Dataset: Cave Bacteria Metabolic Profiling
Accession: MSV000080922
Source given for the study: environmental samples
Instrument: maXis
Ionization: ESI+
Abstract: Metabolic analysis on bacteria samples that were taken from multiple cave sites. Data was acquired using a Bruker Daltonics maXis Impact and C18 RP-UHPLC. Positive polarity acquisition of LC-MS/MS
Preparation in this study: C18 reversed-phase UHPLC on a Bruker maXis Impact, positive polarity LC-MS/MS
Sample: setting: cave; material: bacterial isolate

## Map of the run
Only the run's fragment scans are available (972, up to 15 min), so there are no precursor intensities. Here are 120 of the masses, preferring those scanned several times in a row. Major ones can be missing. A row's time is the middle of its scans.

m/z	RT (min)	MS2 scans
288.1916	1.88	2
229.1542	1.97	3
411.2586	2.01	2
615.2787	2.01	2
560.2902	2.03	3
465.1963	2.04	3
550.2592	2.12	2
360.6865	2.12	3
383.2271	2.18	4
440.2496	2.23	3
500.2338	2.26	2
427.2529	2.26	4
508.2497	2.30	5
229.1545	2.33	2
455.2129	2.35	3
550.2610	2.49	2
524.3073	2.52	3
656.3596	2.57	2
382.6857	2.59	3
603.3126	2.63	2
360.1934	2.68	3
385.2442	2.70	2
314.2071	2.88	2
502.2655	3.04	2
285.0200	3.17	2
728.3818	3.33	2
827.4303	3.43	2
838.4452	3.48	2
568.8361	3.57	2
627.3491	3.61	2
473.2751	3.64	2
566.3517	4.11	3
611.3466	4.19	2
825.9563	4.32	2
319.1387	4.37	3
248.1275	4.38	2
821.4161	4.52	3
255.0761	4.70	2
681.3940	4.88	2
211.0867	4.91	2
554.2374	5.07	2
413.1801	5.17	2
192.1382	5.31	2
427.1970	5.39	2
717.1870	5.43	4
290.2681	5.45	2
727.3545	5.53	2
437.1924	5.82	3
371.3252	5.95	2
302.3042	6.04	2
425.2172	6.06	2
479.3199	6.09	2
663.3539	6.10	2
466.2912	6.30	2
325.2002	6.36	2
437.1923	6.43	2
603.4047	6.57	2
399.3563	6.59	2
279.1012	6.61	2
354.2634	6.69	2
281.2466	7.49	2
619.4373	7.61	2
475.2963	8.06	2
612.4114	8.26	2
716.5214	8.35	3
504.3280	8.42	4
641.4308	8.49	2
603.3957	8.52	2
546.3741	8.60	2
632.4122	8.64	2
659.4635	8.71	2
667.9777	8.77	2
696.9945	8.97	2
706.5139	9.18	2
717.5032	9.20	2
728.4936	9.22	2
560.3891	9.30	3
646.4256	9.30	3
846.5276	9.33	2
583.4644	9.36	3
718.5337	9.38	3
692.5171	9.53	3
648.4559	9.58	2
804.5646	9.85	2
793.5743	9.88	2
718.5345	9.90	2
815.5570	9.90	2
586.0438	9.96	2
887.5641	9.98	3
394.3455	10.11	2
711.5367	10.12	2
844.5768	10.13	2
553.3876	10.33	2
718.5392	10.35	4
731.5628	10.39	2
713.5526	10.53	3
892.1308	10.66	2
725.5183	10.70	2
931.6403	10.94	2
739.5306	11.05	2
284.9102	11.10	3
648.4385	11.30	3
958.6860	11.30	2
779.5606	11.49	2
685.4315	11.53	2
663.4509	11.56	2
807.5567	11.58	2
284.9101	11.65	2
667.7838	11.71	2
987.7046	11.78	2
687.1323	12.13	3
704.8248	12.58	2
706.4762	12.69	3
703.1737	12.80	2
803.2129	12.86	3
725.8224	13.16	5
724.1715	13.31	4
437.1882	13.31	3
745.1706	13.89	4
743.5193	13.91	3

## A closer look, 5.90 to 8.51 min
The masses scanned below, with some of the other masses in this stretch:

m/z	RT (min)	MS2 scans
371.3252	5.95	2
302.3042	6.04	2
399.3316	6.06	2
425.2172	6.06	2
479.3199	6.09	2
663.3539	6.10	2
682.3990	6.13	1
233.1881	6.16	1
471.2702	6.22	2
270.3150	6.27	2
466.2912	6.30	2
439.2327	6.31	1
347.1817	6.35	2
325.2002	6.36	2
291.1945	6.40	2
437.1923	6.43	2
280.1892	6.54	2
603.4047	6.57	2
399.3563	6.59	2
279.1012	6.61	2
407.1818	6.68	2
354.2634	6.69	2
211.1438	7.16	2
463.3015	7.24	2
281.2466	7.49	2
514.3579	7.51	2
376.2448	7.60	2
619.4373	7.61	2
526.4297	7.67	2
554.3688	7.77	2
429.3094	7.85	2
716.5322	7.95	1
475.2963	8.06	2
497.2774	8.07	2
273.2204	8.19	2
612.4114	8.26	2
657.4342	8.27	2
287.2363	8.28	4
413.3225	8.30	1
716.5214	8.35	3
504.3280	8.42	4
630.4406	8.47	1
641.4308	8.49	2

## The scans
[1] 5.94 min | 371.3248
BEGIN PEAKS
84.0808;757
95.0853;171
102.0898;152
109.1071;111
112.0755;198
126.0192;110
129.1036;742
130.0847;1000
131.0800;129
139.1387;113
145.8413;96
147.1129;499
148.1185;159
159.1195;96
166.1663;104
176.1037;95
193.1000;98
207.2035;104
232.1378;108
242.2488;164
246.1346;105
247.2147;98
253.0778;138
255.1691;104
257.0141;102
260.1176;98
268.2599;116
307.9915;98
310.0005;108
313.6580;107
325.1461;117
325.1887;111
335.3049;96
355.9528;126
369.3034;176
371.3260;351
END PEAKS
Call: Composition C21H43N2O3+; not identified further. Confidence 0.93.
Assigned peaks:
84.0808 = C5H10N+
95.0853 = C7H11+
102.0898 = C5H12NO+
112.0755 = C6H10NO+
129.1036 = C6H13N2O+
130.0847 = C6H12NO2+
131.0800 = C5H11N2O2+
147.1129 = C6H15N2O2+
242.2488 = C15H32NO+
335.3049 = C21H39N2O+
371.3260 = precursor

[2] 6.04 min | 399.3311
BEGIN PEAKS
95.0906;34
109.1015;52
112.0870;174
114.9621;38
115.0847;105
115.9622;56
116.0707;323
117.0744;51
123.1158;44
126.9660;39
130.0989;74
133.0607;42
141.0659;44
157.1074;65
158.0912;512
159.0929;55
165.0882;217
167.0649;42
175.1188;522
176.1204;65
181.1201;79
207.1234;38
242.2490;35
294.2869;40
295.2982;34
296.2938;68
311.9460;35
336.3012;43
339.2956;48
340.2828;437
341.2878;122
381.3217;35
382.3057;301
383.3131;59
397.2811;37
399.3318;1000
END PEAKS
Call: Likely formula C21H42N4O3 ([M+H]+, ion C21H43N4O3+). Confidence 0.95. Likely class: Carboxylic acids and derivatives.
Assigned peaks:
109.1015 = C8H13+
112.0870 = C5H10N3+
116.0707 = C5H10NO2+
123.1158 = C9H15+
133.0607 = C4H9N2O3+
141.0659 = C6H9N2O2+
157.1074 = C6H13N4O+
158.0912 = C6H12N3O2+
175.1188 = C6H15N4O2+
207.1234 = C10H15N4O+
242.2490 = C15H32NO+
296.2938 = C19H38NO+
336.3012 = C20H38N3O+
340.2828 = C20H38NO3+
381.3217 = C21H41N4O2+
382.3057 = C21H40N3O3+
399.3318 = precursor

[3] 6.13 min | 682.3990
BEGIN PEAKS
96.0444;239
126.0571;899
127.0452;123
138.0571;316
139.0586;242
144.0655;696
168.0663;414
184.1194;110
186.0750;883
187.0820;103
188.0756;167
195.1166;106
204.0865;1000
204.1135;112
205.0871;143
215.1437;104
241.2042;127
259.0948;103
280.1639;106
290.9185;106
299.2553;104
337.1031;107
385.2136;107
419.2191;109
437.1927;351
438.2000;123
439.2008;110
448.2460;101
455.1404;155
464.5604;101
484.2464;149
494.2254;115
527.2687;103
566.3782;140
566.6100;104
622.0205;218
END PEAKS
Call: Tentative composition C32H60NO14+. Another ion of the same compound would help confirm this. Confidence 0.80.
Assigned peaks:
96.0444 = C5H6NO+
139.0586 = C4H11O5+
144.0655 = C6H10NO3+
168.0663 = C8H10NO3+
186.0750 = C8H12NO4+
195.1166 = C15H15+
204.0865 = C8H14NO5+
215.1437 = C15H19O+
259.0948 = C15H15O4+
299.2553 = C18H35O3+
438.2000 = C18H32NO11+
455.1404 = C17H27O14+
494.2254 = C21H36NO12+
527.2687 = C23H43O13+

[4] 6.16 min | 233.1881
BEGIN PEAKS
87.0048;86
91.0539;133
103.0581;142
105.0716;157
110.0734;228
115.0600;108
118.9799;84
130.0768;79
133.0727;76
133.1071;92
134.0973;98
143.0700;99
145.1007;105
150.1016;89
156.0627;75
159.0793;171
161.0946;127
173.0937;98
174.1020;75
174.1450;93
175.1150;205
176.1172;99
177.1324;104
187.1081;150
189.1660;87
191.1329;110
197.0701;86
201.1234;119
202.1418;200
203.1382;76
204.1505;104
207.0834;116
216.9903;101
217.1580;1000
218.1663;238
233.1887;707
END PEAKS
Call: Tentative composition C16H25O+. The call may need more than this one scan. Confidence 0.65.
Assigned peaks:
91.0539 = C7H7+
105.0716 = C8H9+
145.1007 = C11H13+
161.0946 = C11H13O+
189.1660 = C14H21+
217.1580 = C15H21O+
233.1887 = precursor

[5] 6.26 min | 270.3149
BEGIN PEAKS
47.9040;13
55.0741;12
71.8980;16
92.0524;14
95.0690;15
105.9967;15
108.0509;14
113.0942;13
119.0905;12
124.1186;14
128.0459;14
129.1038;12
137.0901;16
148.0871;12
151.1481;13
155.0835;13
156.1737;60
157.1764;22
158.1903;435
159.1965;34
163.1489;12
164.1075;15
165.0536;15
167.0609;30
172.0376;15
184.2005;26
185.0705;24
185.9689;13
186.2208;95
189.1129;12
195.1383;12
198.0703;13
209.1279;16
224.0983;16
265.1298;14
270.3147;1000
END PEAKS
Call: Composition C18H40N+; not identified further. Confidence 0.93. Likely class: Organonitrogen compounds.
Assigned peaks:
156.1737 = C10H22N+
158.1903 = C10H24N+
186.2208 = C12H28N+
270.3147 = precursor

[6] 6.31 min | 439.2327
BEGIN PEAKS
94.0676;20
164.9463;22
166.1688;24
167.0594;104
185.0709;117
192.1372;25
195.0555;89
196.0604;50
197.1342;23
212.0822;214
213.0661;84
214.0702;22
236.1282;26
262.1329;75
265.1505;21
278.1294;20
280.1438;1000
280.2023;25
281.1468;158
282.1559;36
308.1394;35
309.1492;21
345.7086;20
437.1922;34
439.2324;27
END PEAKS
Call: Likely formula C24H30N4O4 ([M+H]+, ion C24H31N4O4+). Confidence 0.96. Likely class: Carboxylic acids and derivatives.
Assigned peaks:
167.0594 = C11H7N2+
185.0709 = C11H9N2O+
195.0555 = C12H7N2O+
196.0604 = C9H10NO4+
212.0822 = C12H10N3O+
213.0661 = C12H9N2O2+
262.1329 = C17H16N3+
280.1438 = C17H18N3O+
439.2324 = precursor

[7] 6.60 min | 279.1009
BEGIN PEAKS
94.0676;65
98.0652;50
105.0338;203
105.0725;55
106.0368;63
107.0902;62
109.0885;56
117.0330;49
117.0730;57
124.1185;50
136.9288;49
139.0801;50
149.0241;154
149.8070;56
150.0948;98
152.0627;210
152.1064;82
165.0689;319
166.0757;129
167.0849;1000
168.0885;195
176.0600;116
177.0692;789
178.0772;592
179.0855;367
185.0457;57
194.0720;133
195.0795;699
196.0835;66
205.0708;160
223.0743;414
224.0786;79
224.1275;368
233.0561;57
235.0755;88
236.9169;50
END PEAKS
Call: Composition C18H15O3+; not identified further. Confidence 1.00.
Assigned peaks:
105.0338 = C7H5O+
117.0330 = C8H5O+
149.0241 = C8H5O3+
165.0689 = C13H9+
167.0849 = C13H11+
177.0692 = C14H9+
179.0855 = C14H11+
195.0795 = C14H11O+
223.0743 = C15H11O2+
235.0755 = C16H11O2+
Candidates for C18H14O3 [M+H]+, with the chance of each:
0.29 2-ethoxy-3-phenylnaphthalene-1,4-dione, CCOC1=C(c2ccccc2)C(=O)c2ccccc2C1=O
0.71 other

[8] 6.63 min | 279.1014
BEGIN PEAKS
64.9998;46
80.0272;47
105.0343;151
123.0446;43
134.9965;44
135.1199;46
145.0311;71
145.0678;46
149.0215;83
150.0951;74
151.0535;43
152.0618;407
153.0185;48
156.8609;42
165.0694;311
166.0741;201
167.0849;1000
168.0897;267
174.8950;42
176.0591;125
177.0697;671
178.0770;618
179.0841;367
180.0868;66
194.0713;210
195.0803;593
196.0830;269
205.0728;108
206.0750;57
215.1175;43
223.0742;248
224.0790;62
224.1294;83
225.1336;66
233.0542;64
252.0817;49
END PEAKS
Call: Composition C18H15O3+; not identified further. Confidence 1.00.
Assigned peaks:
105.0343 = C7H5O+
123.0446 = C7H7O2+
151.0535 = C12H7+
165.0694 = C13H9+
167.0849 = C13H11+
177.0697 = C14H9+
179.0841 = C14H11+
195.0803 = C14H11O+
223.0742 = C15H11O2+
Candidates for C18H14O3 [M+H]+, with the chance of each:
0.29 2-ethoxy-3-phenylnaphthalene-1,4-dione, CCOC1=C(c2ccccc2)C(=O)c2ccccc2C1=O
0.71 other

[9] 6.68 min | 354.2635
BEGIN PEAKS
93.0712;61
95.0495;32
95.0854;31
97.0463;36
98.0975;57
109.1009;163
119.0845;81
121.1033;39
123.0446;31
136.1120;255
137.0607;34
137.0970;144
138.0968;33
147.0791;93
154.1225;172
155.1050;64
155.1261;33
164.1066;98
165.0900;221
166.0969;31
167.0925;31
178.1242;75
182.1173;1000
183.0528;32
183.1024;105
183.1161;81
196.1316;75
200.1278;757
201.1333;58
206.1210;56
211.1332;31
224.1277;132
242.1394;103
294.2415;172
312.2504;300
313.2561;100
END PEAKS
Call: Composition C20H36NO4+; not identified further. Confidence 1.00.
Assigned peaks:
93.0712 = C7H9+
98.0975 = C6H12N+
109.1009 = C8H13+
119.0845 = C9H11+
136.1120 = C9H14N+
137.0970 = C9H13O+
147.0791 = C10H11O+
154.1225 = C9H16NO+
155.1050 = C9H15O2+
164.1066 = C10H14NO+
165.0900 = C10H13O2+
178.1242 = C11H16NO+
182.1173 = C10H16NO2+
183.1024 = C10H15O3+
183.1161 = C14H15+
196.1316 = C11H18NO2+
200.1278 = C10H18NO3+
224.1277 = C12H18NO3+
242.1394 = C12H20NO4+
294.2415 = C18H32NO2+
312.2504 = C18H34NO3+

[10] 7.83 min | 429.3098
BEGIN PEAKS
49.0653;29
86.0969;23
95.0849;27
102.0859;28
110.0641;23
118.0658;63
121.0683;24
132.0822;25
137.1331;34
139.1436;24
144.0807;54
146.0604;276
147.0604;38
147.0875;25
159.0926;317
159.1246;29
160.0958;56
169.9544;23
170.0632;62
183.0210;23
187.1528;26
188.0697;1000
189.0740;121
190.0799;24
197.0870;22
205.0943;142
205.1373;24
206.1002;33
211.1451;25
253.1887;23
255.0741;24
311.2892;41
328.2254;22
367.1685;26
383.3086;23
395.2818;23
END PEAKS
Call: Likely formula C26H40N2O3 ([M+H]+, ion C26H41N2O3+). Confidence 0.96. Likely class: Carboxylic acids and derivatives.
Assigned peaks:
118.0658 = C8H8N+
144.0807 = C10H10N+
146.0604 = C9H8NO+
159.0926 = C10H11N2+
188.0697 = C11H10NO2+
Candidates for C26H40N2O3 [M+H]+, with the chance of each:
0.12 3-(1H-indol-3-yl)-2-(pentadecanoylamino)propanoic acid, CCCCCCCCCCCCCCC(=O)NC(Cc1c[nH]c2ccccc12)C(=O)O (in silico)
0.88 other

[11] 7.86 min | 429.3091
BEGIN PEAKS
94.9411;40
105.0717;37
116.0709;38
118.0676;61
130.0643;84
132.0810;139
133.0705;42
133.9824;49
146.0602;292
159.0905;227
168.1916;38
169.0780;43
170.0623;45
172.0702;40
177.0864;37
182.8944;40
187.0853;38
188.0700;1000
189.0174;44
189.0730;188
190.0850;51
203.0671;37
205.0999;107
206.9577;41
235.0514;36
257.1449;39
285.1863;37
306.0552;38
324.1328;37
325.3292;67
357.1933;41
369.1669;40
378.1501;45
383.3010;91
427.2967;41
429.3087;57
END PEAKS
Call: Likely formula C26H40N2O3 ([M+H]+, ion C26H41N2O3+). Confidence 0.94. Likely class: Carboxylic acids and derivatives.
Assigned peaks:
130.0643 = C9H8N+
132.0810 = C9H10N+
146.0602 = C9H8NO+
159.0905 = C10H11N2+
169.0780 = C11H9N2+
188.0700 = C11H10NO2+
190.0850 = C11H12NO2+
205.0999 = C16H13+
429.3087 = precursor
Candidates for C26H40N2O3 [M+H]+, with the chance of each:
0.12 3-(1H-indol-3-yl)-2-(pentadecanoylamino)propanoic acid, CCCCCCCCCCCCCCC(=O)NC(Cc1c[nH]c2ccccc12)C(=O)O (in silico)
0.88 other

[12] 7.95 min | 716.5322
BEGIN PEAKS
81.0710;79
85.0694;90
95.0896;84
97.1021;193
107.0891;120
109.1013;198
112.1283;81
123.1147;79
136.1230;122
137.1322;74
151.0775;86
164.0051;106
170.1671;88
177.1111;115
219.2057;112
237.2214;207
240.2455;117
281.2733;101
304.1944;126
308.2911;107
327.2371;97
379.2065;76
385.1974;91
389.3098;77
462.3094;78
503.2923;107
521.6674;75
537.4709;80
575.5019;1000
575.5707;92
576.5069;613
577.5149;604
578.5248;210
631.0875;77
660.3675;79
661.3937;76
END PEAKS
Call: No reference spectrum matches. No formula scored well. Fragments with one fitting formula: 97.1021 C7H13+, 81.0710 C6H9+.

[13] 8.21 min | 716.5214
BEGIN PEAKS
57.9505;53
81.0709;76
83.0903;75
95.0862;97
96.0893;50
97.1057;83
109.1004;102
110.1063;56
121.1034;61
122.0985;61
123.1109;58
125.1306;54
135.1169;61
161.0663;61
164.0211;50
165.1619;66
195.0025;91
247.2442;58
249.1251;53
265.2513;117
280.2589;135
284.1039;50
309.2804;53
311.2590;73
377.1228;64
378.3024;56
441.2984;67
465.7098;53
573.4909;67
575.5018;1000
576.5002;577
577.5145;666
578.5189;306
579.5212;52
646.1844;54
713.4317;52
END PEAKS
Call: Fragments are those of a phosphatidylethanolamine. Mass fits PE 34:2, C39H74NO8P, as [M+H]+.
Assigned peaks:
81.0709 = C6H9+
95.0862 = C7H11+
109.1004 = C8H13+
135.1169 = C10H15+
165.1619 = C12H21+
247.2442 = C18H31+
265.2513 = C18H33O+
309.2804 = C20H37O2+
311.2590 = C19H35O3+
378.3024 = C23H40NO3+
441.2984 = C21H46O7P+
573.4909 = C37H65O4+
575.5018 = C37H67O4+
576.5002 = C36H66NO4+

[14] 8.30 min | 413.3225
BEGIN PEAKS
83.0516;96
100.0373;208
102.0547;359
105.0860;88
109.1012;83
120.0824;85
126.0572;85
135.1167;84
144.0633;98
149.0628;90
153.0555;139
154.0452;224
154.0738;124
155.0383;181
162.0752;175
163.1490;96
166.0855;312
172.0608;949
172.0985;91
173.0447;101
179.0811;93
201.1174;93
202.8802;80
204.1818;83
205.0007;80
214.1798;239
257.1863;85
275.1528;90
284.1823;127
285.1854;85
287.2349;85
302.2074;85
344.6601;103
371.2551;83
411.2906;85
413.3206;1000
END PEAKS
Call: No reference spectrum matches. No formula scored well. Fragments with one fitting formula: 163.1490 C12H19+, 102.0547 C4H8NO2+.

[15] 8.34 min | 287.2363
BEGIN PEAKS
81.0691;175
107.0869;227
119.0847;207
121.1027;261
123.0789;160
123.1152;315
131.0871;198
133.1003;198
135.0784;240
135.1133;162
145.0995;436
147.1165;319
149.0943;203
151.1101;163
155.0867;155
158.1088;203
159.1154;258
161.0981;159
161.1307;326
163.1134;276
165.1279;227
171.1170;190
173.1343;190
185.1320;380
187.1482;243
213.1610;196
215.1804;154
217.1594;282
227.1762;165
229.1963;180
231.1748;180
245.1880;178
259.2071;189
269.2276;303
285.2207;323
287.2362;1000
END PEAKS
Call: Composition C20H31O+; not identified further. Confidence 0.97.
Assigned peaks:
81.0691 = C6H9+
107.0869 = C8H11+
119.0847 = C9H11+
121.1027 = C9H13+
123.0789 = C8H11O+
123.1152 = C9H15+
131.0871 = C10H11+
133.1003 = C10H13+
145.0995 = C11H13+
147.1165 = C11H15+
149.0943 = C10H13O+
151.1101 = C10H15O+
155.0867 = C12H11+
159.1154 = C12H15+
161.0981 = C11H13O+
161.1307 = C12H17+
163.1134 = C11H15O+
165.1279 = C11H17O+
171.1170 = C13H15+
173.1343 = C13H17+
185.1320 = C14H17+
187.1482 = C14H19+
215.1804 = C16H23+
217.1594 = C15H21O+
229.1963 = C17H25+
231.1748 = C16H23O+
245.1880 = C17H25O+
259.2071 = C18H27O+
269.2276 = C20H29+
287.2362 = precursor

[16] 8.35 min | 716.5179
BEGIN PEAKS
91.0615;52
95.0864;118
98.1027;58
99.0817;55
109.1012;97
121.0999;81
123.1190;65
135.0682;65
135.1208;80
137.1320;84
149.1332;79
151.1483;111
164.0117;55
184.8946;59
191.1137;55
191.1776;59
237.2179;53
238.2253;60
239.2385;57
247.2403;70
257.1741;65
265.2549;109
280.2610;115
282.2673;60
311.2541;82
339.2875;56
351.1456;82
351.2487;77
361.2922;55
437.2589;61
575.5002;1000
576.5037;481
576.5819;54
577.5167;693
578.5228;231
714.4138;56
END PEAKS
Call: [M+H]+ of PE 34:2, C39H74NO8P (rule-based lipid annotation). Only the total of carbons and double bonds is known.
Assigned peaks:
95.0864 = C7H11+
99.0817 = C6H11O+
109.1012 = C8H13+
121.0999 = C9H13+
137.1320 = C10H17+
149.1332 = C11H17+
151.1483 = C11H19+
191.1776 = C14H23+
239.2385 = C16H31O+
247.2403 = C18H31+
257.1741 = C14H25O4+
265.2549 = C18H33O+
280.2610 = C18H34NO+
339.2875 = C21H39O3+
575.5002 = C37H67O4+

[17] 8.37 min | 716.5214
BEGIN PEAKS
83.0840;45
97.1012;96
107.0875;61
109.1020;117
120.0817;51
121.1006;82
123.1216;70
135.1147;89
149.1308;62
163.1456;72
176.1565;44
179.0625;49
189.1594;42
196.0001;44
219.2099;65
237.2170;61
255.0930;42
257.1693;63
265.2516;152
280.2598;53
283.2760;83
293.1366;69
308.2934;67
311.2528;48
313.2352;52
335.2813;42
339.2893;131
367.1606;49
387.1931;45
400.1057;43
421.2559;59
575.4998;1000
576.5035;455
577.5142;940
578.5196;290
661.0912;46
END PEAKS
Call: Level 3: PE 34:2 | C39H74NO8P | [M+H]+.
Assigned peaks:
83.0840 = C6H11+
97.1012 = C7H13+
109.1020 = C8H13+
120.0817 = C8H10N+
121.1006 = C9H13+
149.1308 = C11H17+
196.0001 = C4H7NO6P+
219.2099 = C16H27+
265.2516 = C18H33O+
293.1366 = C16H21O5+
308.2934 = C20H38NO+
313.2352 = C18H33O4+
335.2813 = C18H39O5+
339.2893 = C21H39O3+
575.4998 = C37H67O4+

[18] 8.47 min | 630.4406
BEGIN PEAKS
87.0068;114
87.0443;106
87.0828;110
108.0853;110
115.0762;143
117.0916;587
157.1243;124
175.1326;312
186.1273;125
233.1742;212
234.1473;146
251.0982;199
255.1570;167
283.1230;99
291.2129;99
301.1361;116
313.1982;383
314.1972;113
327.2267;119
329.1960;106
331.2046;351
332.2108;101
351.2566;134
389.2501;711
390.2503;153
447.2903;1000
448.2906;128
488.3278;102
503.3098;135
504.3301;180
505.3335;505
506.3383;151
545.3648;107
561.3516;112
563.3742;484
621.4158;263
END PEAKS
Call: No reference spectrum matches. No formula scored well. Fragments with one fitting formula: 157.1243 C9H17O2+, 87.0443 C4H7O2+, 87.0068 C3H3O3+.

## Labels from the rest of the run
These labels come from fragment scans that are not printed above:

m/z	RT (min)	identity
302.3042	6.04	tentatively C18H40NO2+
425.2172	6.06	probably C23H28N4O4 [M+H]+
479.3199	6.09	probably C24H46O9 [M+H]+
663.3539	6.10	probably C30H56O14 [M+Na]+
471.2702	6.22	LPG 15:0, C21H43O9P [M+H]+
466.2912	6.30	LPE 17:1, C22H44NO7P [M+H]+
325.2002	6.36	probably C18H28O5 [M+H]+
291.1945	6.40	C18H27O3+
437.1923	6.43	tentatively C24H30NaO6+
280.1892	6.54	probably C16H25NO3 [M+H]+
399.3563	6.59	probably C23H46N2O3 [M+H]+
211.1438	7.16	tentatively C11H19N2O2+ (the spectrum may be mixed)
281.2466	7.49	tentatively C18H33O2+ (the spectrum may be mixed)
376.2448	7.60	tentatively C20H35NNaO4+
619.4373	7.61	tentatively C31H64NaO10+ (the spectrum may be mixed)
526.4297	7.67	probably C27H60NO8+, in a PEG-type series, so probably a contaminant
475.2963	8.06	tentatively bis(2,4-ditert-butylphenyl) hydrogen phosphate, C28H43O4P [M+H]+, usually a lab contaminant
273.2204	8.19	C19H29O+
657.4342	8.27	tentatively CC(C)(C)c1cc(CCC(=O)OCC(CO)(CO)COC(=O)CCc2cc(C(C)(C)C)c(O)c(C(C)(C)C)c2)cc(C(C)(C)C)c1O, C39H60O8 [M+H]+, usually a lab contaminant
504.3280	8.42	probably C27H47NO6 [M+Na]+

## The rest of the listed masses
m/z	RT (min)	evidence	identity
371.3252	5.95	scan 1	C21H43N2O3+
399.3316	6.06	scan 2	probably C21H42N4O3 [M+H]+
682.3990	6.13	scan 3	tentatively C32H60NO14+
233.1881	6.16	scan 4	tentatively C16H25O+
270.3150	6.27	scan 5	C18H40N+
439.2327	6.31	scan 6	probably C24H30N4O4 [M+H]+
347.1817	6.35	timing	probably [M+Na]+ of the molecule that gives 325.2002 (C18H28O5)
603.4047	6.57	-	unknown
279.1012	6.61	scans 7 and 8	C18H15O3+
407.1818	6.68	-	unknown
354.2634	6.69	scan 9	C20H36NO4+
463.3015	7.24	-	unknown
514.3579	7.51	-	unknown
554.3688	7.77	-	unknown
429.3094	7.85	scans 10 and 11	probably C26H40N2O3 [M+H]+
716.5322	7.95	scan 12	unknown
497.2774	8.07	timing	probably [M+Na]+ of the molecule that gives 475.2963 (C28H43O4P), usually a lab contaminant
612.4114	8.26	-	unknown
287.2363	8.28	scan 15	C20H31O+
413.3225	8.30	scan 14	unknown
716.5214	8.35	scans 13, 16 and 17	PE 34:2, C39H74NO8P [M+H]+
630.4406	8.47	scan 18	unknown
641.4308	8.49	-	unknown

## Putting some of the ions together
- At 6.36 min, 2 masses probably come from one molecule, C18H28O5: 325.2002 [M+H]+ and 347.1817 [M+Na]+.
- At 8.06 min, 2 masses probably come from one molecule, tentatively bis(2,4-ditert-butylphenyl) hydrogen phosphate (C28H43O4P), usually a lab contaminant: 475.2963 [M+H]+ and 497.2774 [M+Na]+.